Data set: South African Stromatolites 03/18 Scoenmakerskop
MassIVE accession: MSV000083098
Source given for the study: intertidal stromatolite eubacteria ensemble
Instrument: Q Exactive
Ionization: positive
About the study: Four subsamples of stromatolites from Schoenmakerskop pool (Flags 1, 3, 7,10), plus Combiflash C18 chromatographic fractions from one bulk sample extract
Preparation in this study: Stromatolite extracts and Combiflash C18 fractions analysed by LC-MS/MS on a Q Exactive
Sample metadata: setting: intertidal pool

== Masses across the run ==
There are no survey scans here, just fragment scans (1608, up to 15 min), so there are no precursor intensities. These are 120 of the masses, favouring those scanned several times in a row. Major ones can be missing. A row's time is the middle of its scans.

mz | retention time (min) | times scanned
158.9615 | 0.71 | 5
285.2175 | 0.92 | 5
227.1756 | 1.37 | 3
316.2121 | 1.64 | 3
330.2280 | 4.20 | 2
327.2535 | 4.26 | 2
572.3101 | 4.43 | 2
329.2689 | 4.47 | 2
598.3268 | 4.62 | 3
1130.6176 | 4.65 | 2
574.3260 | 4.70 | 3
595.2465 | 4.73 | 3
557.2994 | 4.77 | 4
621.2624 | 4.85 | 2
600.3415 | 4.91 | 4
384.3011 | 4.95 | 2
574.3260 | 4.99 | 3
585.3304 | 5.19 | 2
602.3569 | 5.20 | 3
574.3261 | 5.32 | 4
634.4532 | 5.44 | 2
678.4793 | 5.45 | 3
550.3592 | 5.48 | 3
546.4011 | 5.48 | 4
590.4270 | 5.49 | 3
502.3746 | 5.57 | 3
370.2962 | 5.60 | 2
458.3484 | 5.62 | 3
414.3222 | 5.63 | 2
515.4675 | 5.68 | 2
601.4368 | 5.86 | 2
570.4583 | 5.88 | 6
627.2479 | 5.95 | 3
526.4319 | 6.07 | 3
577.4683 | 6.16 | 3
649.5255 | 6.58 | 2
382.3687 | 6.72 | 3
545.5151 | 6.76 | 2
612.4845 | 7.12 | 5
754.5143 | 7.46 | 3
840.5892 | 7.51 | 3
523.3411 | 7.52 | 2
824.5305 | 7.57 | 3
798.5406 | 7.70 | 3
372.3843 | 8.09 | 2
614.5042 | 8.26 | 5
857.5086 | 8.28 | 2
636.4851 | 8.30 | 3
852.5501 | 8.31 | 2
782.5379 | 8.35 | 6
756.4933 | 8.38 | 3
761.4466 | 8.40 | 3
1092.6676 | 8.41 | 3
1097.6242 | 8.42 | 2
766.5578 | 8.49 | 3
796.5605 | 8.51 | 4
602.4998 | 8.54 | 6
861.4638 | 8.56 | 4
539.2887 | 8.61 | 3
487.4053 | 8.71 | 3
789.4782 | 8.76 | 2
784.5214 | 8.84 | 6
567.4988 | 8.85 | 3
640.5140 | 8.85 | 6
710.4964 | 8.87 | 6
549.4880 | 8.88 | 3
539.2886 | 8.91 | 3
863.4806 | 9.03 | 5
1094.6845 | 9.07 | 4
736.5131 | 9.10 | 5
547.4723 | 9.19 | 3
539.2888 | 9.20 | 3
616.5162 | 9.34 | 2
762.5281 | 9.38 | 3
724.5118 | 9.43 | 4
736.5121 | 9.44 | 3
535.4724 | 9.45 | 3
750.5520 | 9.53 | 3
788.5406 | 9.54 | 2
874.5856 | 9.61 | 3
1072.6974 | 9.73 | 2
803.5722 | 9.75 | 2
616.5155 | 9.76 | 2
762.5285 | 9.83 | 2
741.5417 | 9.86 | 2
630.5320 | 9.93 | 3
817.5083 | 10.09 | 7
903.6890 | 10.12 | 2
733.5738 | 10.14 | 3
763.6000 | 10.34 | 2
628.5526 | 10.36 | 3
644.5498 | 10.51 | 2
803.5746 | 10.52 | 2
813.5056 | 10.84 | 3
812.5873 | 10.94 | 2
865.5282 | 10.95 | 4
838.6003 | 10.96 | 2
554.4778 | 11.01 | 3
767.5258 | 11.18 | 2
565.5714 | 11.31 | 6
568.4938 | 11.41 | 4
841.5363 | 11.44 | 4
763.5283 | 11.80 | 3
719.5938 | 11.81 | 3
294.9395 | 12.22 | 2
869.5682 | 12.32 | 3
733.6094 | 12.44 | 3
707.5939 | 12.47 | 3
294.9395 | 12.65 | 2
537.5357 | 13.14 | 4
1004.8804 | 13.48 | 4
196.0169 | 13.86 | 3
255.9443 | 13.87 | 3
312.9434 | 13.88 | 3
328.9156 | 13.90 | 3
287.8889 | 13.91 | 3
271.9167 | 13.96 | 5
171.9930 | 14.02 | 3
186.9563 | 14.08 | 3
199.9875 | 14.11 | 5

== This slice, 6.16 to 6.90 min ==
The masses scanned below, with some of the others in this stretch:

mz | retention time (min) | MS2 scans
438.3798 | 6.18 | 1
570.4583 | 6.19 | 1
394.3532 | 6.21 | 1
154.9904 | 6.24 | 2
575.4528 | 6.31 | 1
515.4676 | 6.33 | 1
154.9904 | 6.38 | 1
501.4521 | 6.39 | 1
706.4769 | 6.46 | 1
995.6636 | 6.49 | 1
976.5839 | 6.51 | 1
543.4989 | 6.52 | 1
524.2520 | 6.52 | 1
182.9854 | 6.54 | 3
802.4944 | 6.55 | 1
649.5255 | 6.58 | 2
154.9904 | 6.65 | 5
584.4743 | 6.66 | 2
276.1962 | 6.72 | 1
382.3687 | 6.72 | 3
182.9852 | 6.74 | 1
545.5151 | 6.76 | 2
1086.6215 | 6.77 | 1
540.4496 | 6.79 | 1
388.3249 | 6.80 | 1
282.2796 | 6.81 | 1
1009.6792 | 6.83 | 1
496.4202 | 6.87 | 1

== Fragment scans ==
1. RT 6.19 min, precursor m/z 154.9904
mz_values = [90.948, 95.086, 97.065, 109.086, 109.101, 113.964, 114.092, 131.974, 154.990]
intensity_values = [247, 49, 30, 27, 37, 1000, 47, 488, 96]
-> Probably not a sample metabolite as such: iron adduct ion, FeC4H7N2O+.

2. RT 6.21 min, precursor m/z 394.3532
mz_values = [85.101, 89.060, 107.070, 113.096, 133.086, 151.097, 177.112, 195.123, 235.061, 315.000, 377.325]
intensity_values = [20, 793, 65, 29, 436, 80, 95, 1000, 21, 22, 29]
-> C21H48NO5+; most likely C21H44O5 as [M+NH4]+. No structure assigned.
Structure candidates for C21H44O5 [M+NH4]+, most likely first: 2-[2-[2-(2-tridecoxyethoxy)ethoxy]ethoxy]ethanol, CCCCCCCCCCCCCOCCOCCOCCOCCO 0.13; 2-[2-[2-(2-tridecan-7-yloxyethoxy)ethoxy]ethoxy]ethanol, CCCCCCC(CCCCCC)OCCOCCOCCOCCO 0.06; CCCCCCCCCCCC(C)OCCOCCOCCOCCO (in silico) 0.04; not listed 0.77
Fragment ions: 195.123 C8H19O5+; 151.097 C6H15O4+; 107.070 C4H11O3+

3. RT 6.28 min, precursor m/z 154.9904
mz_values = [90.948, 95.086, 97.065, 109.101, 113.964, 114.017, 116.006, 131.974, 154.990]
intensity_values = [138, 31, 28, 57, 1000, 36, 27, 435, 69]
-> Probably not a sample metabolite as such: iron adduct ion, FeC4H7N2O+.

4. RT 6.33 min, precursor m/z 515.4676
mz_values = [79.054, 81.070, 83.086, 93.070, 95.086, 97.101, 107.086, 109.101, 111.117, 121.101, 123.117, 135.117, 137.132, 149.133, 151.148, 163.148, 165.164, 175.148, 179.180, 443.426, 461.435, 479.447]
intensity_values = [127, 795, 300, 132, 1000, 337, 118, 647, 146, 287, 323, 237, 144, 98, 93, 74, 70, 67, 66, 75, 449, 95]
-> C31H63O5+; most likely C31H62O5 as [M+H]+. No structure assigned.
Structure candidates for C31H62O5 [M+H]+, most likely first: 2-[2,2,3,3-tetrakis(2-hydroxyethyl)cyclohenicosyl]ethanol, OCCC1CCCCCCCCCCCCCCCCCCC(CCO)(CCO)C1(CCO)CCO 0.12; [2,2,3,3-tetrakis(hydroxymethyl)cyclohexacosyl]methanol, OCC1CCCCCCCCCCCCCCCCCCCCCCCC(CO)(CO)C1(CO)CO 0.06; not listed 0.82
Fragment ions: 479.447 C31H59O3+ (2 H2O lost); 461.435 C31H57O2+ (3 H2O lost); 443.426 C31H55O+; 179.180 C13H23+; 175.148 C13H19+; 165.164 C12H21+; 163.148 C12H19+; 151.148 C11H19+; 149.133 C11H17+; 137.132 C10H17+; 135.117 C10H15+; 123.117 C9H15+; 121.101 C9H13+; 111.117 C8H15+; 109.101 C8H13+; 107.086 C8H11+; 97.101 C7H13+; 95.086 C7H11+; 93.070 C7H9+; 83.086 C6H11+; 81.070 C6H9+; 79.054 C6H7+

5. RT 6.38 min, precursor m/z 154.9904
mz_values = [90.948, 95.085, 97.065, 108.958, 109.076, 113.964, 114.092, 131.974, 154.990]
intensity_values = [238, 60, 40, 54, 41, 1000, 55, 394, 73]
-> Probably not a sample metabolite as such: iron adduct ion, FeC4H7N2O+.

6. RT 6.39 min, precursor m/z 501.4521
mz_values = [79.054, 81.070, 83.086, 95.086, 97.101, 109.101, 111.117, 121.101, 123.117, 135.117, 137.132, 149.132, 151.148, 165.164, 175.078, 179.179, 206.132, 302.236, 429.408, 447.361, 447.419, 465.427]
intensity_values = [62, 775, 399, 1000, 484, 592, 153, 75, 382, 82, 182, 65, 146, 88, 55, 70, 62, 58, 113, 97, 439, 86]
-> C30H61O5+; most likely C30H60O5 as [M+H]+. No structure assigned.
Structure candidates for C30H60O5 [M+H]+, most likely first: 15,28,30-trihydroxytriacontanoic acid, O=C(O)CCCCCCCCCCCCCC(O)CCCCCCCCCCCCC(O)CCO 0.06; 2-[2,2,3,3-tetrakis(2-hydroxyethyl)cycloicosyl]ethanol, OCCC1CCCCCCCCCCCCCCCCCC(CCO)(CCO)C1(CCO)CCO 0.04; not listed 0.90
Fragment ions: 447.419 C30H55O2+ (3 H2O lost); 429.408 C30H53O+; 179.179 C13H23+; 165.164 C12H21+; 151.148 C11H19+; 149.132 C11H17+; 137.132 C10H17+; 135.117 C10H15+; 123.117 C9H15+; 121.101 C9H13+; 111.117 C8H15+; 109.101 C8H13+; 97.101 C7H13+; 95.086 C7H11+; 83.086 C6H11+; 81.070 C6H9+; 79.054 C6H7+

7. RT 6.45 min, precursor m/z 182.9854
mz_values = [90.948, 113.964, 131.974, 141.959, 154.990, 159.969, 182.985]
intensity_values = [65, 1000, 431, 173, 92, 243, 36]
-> Likely inorganic or metal-containing ion.

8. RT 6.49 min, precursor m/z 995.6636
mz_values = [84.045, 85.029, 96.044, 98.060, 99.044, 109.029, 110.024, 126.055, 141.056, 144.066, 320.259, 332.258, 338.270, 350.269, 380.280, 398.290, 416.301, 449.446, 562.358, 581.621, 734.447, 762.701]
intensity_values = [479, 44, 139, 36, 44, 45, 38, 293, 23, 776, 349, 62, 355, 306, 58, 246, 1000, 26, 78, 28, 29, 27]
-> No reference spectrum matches. Formula: undetermined. Fragments with one fitting formula: 144.066 C6H10NO3+, 126.055 C6H8NO2+, 96.044 C5H6NO+, 84.045 C4H6NO+. Often a marker: 84.045 (glutamate or glutamine fragment); isomers are possible.

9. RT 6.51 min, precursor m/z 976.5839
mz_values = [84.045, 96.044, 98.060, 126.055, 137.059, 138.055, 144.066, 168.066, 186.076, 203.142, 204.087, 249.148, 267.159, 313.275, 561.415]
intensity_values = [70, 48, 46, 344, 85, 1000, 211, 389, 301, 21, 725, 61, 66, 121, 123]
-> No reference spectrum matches. Formula: undetermined. Fragments with one fitting formula: 168.066 C8H10NO3+, 144.066 C6H10NO3+, 138.055 C7H8NO2+, 126.055 C6H8NO2+, 84.045 C4H6NO+.

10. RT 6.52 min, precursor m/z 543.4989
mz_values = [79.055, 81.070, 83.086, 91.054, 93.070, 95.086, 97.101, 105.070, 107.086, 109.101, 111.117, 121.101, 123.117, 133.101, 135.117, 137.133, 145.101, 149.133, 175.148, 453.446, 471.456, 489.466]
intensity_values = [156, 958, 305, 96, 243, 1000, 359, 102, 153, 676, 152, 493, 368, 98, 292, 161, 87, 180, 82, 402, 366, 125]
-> C33H67O5+; most likely C33H66O5 as [M+H]+. No structure assigned.
Structure candidates for C33H66O5 [M+H]+, most likely first: 2-[2,2,3,3-tetrakis(2-hydroxyethyl)cyclotricosyl]ethanol, OCCC1CCCCCCCCCCCCCCCCCCCCC(CCO)(CCO)C1(CCO)CCO 0.13; cyclotritriacontane-1,1,2,2,3-pentol, OC1CCCCCCCCCCCCCCCCCCCCCCCCCCCCCCC(O)(O)C1(O)O 0.10; [2,2,3,3-tetrakis(hydroxymethyl)cyclooctacosyl]methanol, OCC1CCCCCCCCCCCCCCCCCCCCCCCCCC(CO)(CO)C1(CO)CO 0.07; not listed 0.70
Fragment ions: 489.466 C33H61O2+ (3 H2O lost); 471.456 C33H59O+; 453.446 C33H57+; 175.148 C13H19+; 149.133 C11H17+; 145.101 C11H13+; 137.133 C10H17+; 135.117 C10H15+; 133.101 C10H13+; 123.117 C9H15+; 121.101 C9H13+; 111.117 C8H15+; 109.101 C8H13+; 107.086 C8H11+; 105.070 C8H9+; 97.101 C7H13+; 95.086 C7H11+; 93.070 C7H9+; 91.054 C7H7+; 83.086 C6H11+; 81.070 C6H9+; 79.055 C6H7+

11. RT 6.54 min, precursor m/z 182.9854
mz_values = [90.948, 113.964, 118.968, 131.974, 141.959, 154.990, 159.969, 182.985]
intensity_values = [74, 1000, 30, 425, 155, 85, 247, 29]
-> Likely inorganic or metal-containing ion.

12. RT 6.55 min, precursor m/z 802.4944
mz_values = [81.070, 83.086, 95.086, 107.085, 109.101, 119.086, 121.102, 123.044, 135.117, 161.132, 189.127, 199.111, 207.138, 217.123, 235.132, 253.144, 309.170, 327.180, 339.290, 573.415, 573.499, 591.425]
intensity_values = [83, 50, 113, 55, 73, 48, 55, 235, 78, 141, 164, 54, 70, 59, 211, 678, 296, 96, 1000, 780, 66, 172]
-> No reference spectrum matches. Formula: undetermined. Fragments with one fitting formula: 161.132 C12H17+, 135.117 C10H15+, 123.044 C7H7O2+, 121.102 C9H13+, 109.101 C8H13+, 107.085 C8H11+, 95.086 C7H11+, 83.086 C6H11+, 81.070 C6H9+.

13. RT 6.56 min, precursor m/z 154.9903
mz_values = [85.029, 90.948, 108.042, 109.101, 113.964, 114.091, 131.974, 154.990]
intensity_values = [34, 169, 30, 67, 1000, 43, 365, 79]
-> Probably not a sample metabolite as such: iron adduct ion, FeC4H7N2O+.

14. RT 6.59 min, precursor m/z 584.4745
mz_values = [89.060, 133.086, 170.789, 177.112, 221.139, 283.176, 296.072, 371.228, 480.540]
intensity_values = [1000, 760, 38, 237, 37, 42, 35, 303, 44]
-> Tentatively CCCCCCCCCCCCCCOCCOCCOCCOCCOCCOCCOCCOCCO or a related isomer (C30H62O9, [M+NH4]+). Class: Organooxygen compounds.
Fragment ions: 371.228 C16H35O9+; 283.176 C12H27O7+; 177.112 C8H17O4+; 133.086 C6H13O3+; 89.060 C4H9O2+

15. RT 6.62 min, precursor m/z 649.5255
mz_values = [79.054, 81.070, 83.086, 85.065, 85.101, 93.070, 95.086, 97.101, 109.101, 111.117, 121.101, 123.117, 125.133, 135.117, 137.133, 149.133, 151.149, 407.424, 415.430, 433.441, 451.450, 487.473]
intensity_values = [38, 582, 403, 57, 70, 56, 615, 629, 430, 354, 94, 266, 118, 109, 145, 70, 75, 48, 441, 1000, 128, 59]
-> C36H73O9+; most likely C36H72O9 as [M+H]+. No structure assigned.
Structure candidates for C36H72O9 [M+H]+, most likely first: 1-(O-glucopyranosyl)-(1,3R,27S,29R)-triacontanetetrol, CC(O)CC(O)CCCCCCCCCCCCCCCCCCCCCCCC(O)CCOC1OC(CO)C(O)C(O)C1O 0.53; not listed 0.47
Fragment ions: 487.473 C30H63O4+; 451.450 C30H59O2+; 407.424 C28H55O+; 151.149 C11H19+; 149.133 C11H17+; 137.133 C10H17+; 135.117 C10H15+; 125.133 C9H17+; 123.117 C9H15+; 121.101 C9H13+; 111.117 C8H15+; 109.101 C8H13+; 97.101 C7H13+; 95.086 C7H11+; 93.070 C7H9+; 85.101 C6H13+; 85.065 C5H9O+; 83.086 C6H11+; 81.070 C6H9+

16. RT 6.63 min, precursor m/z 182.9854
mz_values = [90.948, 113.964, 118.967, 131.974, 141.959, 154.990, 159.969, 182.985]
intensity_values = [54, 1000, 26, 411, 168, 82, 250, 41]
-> Likely inorganic or metal-containing ion.

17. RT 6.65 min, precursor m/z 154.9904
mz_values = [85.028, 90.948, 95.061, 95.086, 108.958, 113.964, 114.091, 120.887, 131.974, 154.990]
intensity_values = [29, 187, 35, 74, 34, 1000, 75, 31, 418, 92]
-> Probably not a sample metabolite as such: iron adduct ion, FeC4H7N2O+.

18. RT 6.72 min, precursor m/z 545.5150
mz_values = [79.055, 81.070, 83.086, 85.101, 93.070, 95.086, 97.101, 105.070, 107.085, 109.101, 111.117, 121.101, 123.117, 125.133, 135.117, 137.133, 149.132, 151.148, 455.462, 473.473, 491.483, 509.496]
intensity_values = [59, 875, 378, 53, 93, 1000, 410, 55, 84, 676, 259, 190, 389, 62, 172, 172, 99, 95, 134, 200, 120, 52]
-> C33H69O5+; most likely C33H68O5 as [M+H]+. No structure assigned.
Fragment ions: 491.483 C33H63O2+ (3 H2O lost); 473.473 C33H61O+; 455.462 C33H59+; 151.148 C11H19+; 149.132 C11H17+; 137.133 C10H17+; 135.117 C10H15+; 125.133 C9H17+; 123.117 C9H15+; 121.101 C9H13+; 111.117 C8H15+; 109.101 C8H13+; 107.085 C8H11+; 105.070 C8H9+; 97.101 C7H13+; 95.086 C7H11+; 93.070 C7H9+; 85.101 C6H13+; 83.086 C6H11+; 81.070 C6H9+; 79.055 C6H7+

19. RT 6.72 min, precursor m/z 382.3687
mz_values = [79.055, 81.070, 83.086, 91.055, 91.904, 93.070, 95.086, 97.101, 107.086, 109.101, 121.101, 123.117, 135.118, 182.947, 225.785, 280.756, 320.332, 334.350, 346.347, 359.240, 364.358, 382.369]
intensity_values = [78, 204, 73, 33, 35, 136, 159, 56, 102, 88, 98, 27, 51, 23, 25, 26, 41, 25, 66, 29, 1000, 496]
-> C24H48NO2+; most likely C24H47NO2 as [M+H]+. No structure assigned. Class: Fatty Acyls.
Fragment ions: 382.369 C24H48NO2+ precursor; 364.358 C24H46NO+ (H2O lost); 346.347 C24H44N+ (2 H2O lost); 320.332 C22H42N+ (C2H6O2 lost); 135.118 C10H15+; 121.101 C9H13+; 109.101 C8H13+; 107.086 C8H11+; 97.101 C7H13+; 95.086 C7H11+; 93.070 C7H9+; 83.086 C6H11+; 81.070 C6H9+; 79.055 C6H7+

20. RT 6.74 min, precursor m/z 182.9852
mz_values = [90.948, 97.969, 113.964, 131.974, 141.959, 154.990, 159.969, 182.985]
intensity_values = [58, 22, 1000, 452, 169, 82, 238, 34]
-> Likely inorganic or metal-containing ion.

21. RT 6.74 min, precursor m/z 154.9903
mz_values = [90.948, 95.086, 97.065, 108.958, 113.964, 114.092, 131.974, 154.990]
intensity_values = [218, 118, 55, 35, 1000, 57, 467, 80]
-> Probably not a sample metabolite as such: iron adduct ion, FeC4H7N2O+.

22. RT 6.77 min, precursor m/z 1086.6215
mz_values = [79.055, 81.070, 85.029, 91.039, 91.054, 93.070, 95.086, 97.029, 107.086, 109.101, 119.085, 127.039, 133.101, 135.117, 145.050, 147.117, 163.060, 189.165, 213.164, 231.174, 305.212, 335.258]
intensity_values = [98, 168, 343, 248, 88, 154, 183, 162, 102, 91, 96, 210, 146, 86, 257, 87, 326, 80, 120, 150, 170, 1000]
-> Ion formula probably C55H92NO20+.
Fragment ions: 335.258 C21H35O3+; 305.212 C19H29O3+; 231.174 C16H23O+; 213.164 C16H21+; 189.165 C14H21+; 163.060 C6H11O5+; 147.117 C11H15+; 145.050 C6H9O4+; 135.117 C10H15+; 133.101 C10H13+; 127.039 C6H7O3+; 119.085 C9H11+; 109.101 C8H13+; 107.086 C8H11+; 97.029 C5H5O2+; 95.086 C7H11+; 93.070 C7H9+; 91.054 C7H7+; 91.039 C3H7O3+; 85.029 C4H5O2+; 81.070 C6H9+; 79.055 C6H7+

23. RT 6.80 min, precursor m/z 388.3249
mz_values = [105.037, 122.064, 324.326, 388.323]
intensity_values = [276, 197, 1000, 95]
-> Best formula C22H45NO2S as [M+H]+; not identified further.
Fragment ions: 388.323 C22H46NO2S+ precursor; 324.326 C21H42NO+ (CH4OS lost); 122.064 C4H12NOS+; 105.037 C4H9OS+

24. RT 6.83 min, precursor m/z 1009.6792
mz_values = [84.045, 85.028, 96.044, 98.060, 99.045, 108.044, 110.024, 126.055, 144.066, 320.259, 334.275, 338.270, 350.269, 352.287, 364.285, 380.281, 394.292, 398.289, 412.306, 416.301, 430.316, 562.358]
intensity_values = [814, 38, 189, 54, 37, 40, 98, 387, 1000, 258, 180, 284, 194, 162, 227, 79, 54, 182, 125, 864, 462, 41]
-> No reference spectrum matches. Formula: undetermined. Fragments with one fitting formula: 144.066 C6H10NO3+, 126.055 C6H8NO2+, 110.024 C5H4NO2+, 98.060 C5H8NO+, 96.044 C5H6NO+, 84.045 C4H6NO+. Often a marker: 84.045 (glutamate or glutamine fragment); isomers are possible.

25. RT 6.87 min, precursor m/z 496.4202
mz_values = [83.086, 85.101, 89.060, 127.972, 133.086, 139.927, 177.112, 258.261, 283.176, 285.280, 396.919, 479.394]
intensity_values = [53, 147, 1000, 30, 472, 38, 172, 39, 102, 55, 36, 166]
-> C26H58NO7+; most likely C26H54O7 as [M+NH4]+. No structure assigned. Class: Organooxygen compounds.
Structure candidates for C26H54O7 [M+NH4]+, most likely first: 3,6,9,12,15,18-Hexaoxadotriacontan-1-ol, CCCCCCCCCCCCCCOCCOCCOCCOCCOCCOCCO 0.57; not listed 0.43
Fragment ions: 479.394 C26H55O7+ (NH3 lost); 283.176 C12H27O7+; 85.101 C6H13+; 83.086 C6H11+

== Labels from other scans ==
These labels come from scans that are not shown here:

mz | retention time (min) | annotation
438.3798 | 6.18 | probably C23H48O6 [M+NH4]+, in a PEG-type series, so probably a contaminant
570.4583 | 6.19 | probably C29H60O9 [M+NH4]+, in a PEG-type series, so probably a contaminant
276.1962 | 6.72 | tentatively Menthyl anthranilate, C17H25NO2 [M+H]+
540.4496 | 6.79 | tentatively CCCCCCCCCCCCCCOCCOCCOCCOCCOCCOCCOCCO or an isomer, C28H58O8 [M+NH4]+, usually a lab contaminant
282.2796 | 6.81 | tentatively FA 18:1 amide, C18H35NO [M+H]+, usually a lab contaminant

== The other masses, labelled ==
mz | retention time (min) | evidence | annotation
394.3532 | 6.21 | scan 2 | probably C21H44O5 [M+NH4]+, in a PEG-type series, so probably a contaminant
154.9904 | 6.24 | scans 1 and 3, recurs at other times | probably an iron adduct ion (perhaps background, or a peak's tail)
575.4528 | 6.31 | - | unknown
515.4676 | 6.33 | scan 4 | probably C31H62O5 [M+H]+
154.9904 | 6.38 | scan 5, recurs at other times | probably an iron adduct ion (perhaps background, or a peak's tail)
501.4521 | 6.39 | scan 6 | probably C30H60O5 [M+H]+
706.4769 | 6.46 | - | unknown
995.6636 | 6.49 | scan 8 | unknown
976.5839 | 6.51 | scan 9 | unknown
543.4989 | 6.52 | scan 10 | probably C33H66O5 [M+H]+
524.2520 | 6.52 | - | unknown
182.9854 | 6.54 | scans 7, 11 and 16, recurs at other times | probably an inorganic or metal-containing ion (perhaps background, or a peak's tail)
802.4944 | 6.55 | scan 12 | unknown
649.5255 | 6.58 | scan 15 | probably C36H72O9 [M+H]+
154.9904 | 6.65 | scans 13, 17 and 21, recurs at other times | probably an iron adduct ion (perhaps background, or a peak's tail)
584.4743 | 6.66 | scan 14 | tentatively CCCCCCCCCCCCCCOCCOCCOCCOCCOCCOCCOCCOCCO or an isomer, C30H62O9 [M+NH4]+, usually a lab contaminant
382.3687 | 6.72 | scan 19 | probably C24H47NO2 [M+H]+
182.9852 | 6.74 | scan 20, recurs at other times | probably an inorganic or metal-containing ion (perhaps background, or a peak's tail)
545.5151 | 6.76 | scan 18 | probably C33H68O5 [M+H]+
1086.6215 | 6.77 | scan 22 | tentatively C55H92NO20+
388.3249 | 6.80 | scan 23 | probably C22H45NO2S [M+H]+
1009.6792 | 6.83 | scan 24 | unknown
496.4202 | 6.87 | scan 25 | probably C26H54O7 [M+NH4]+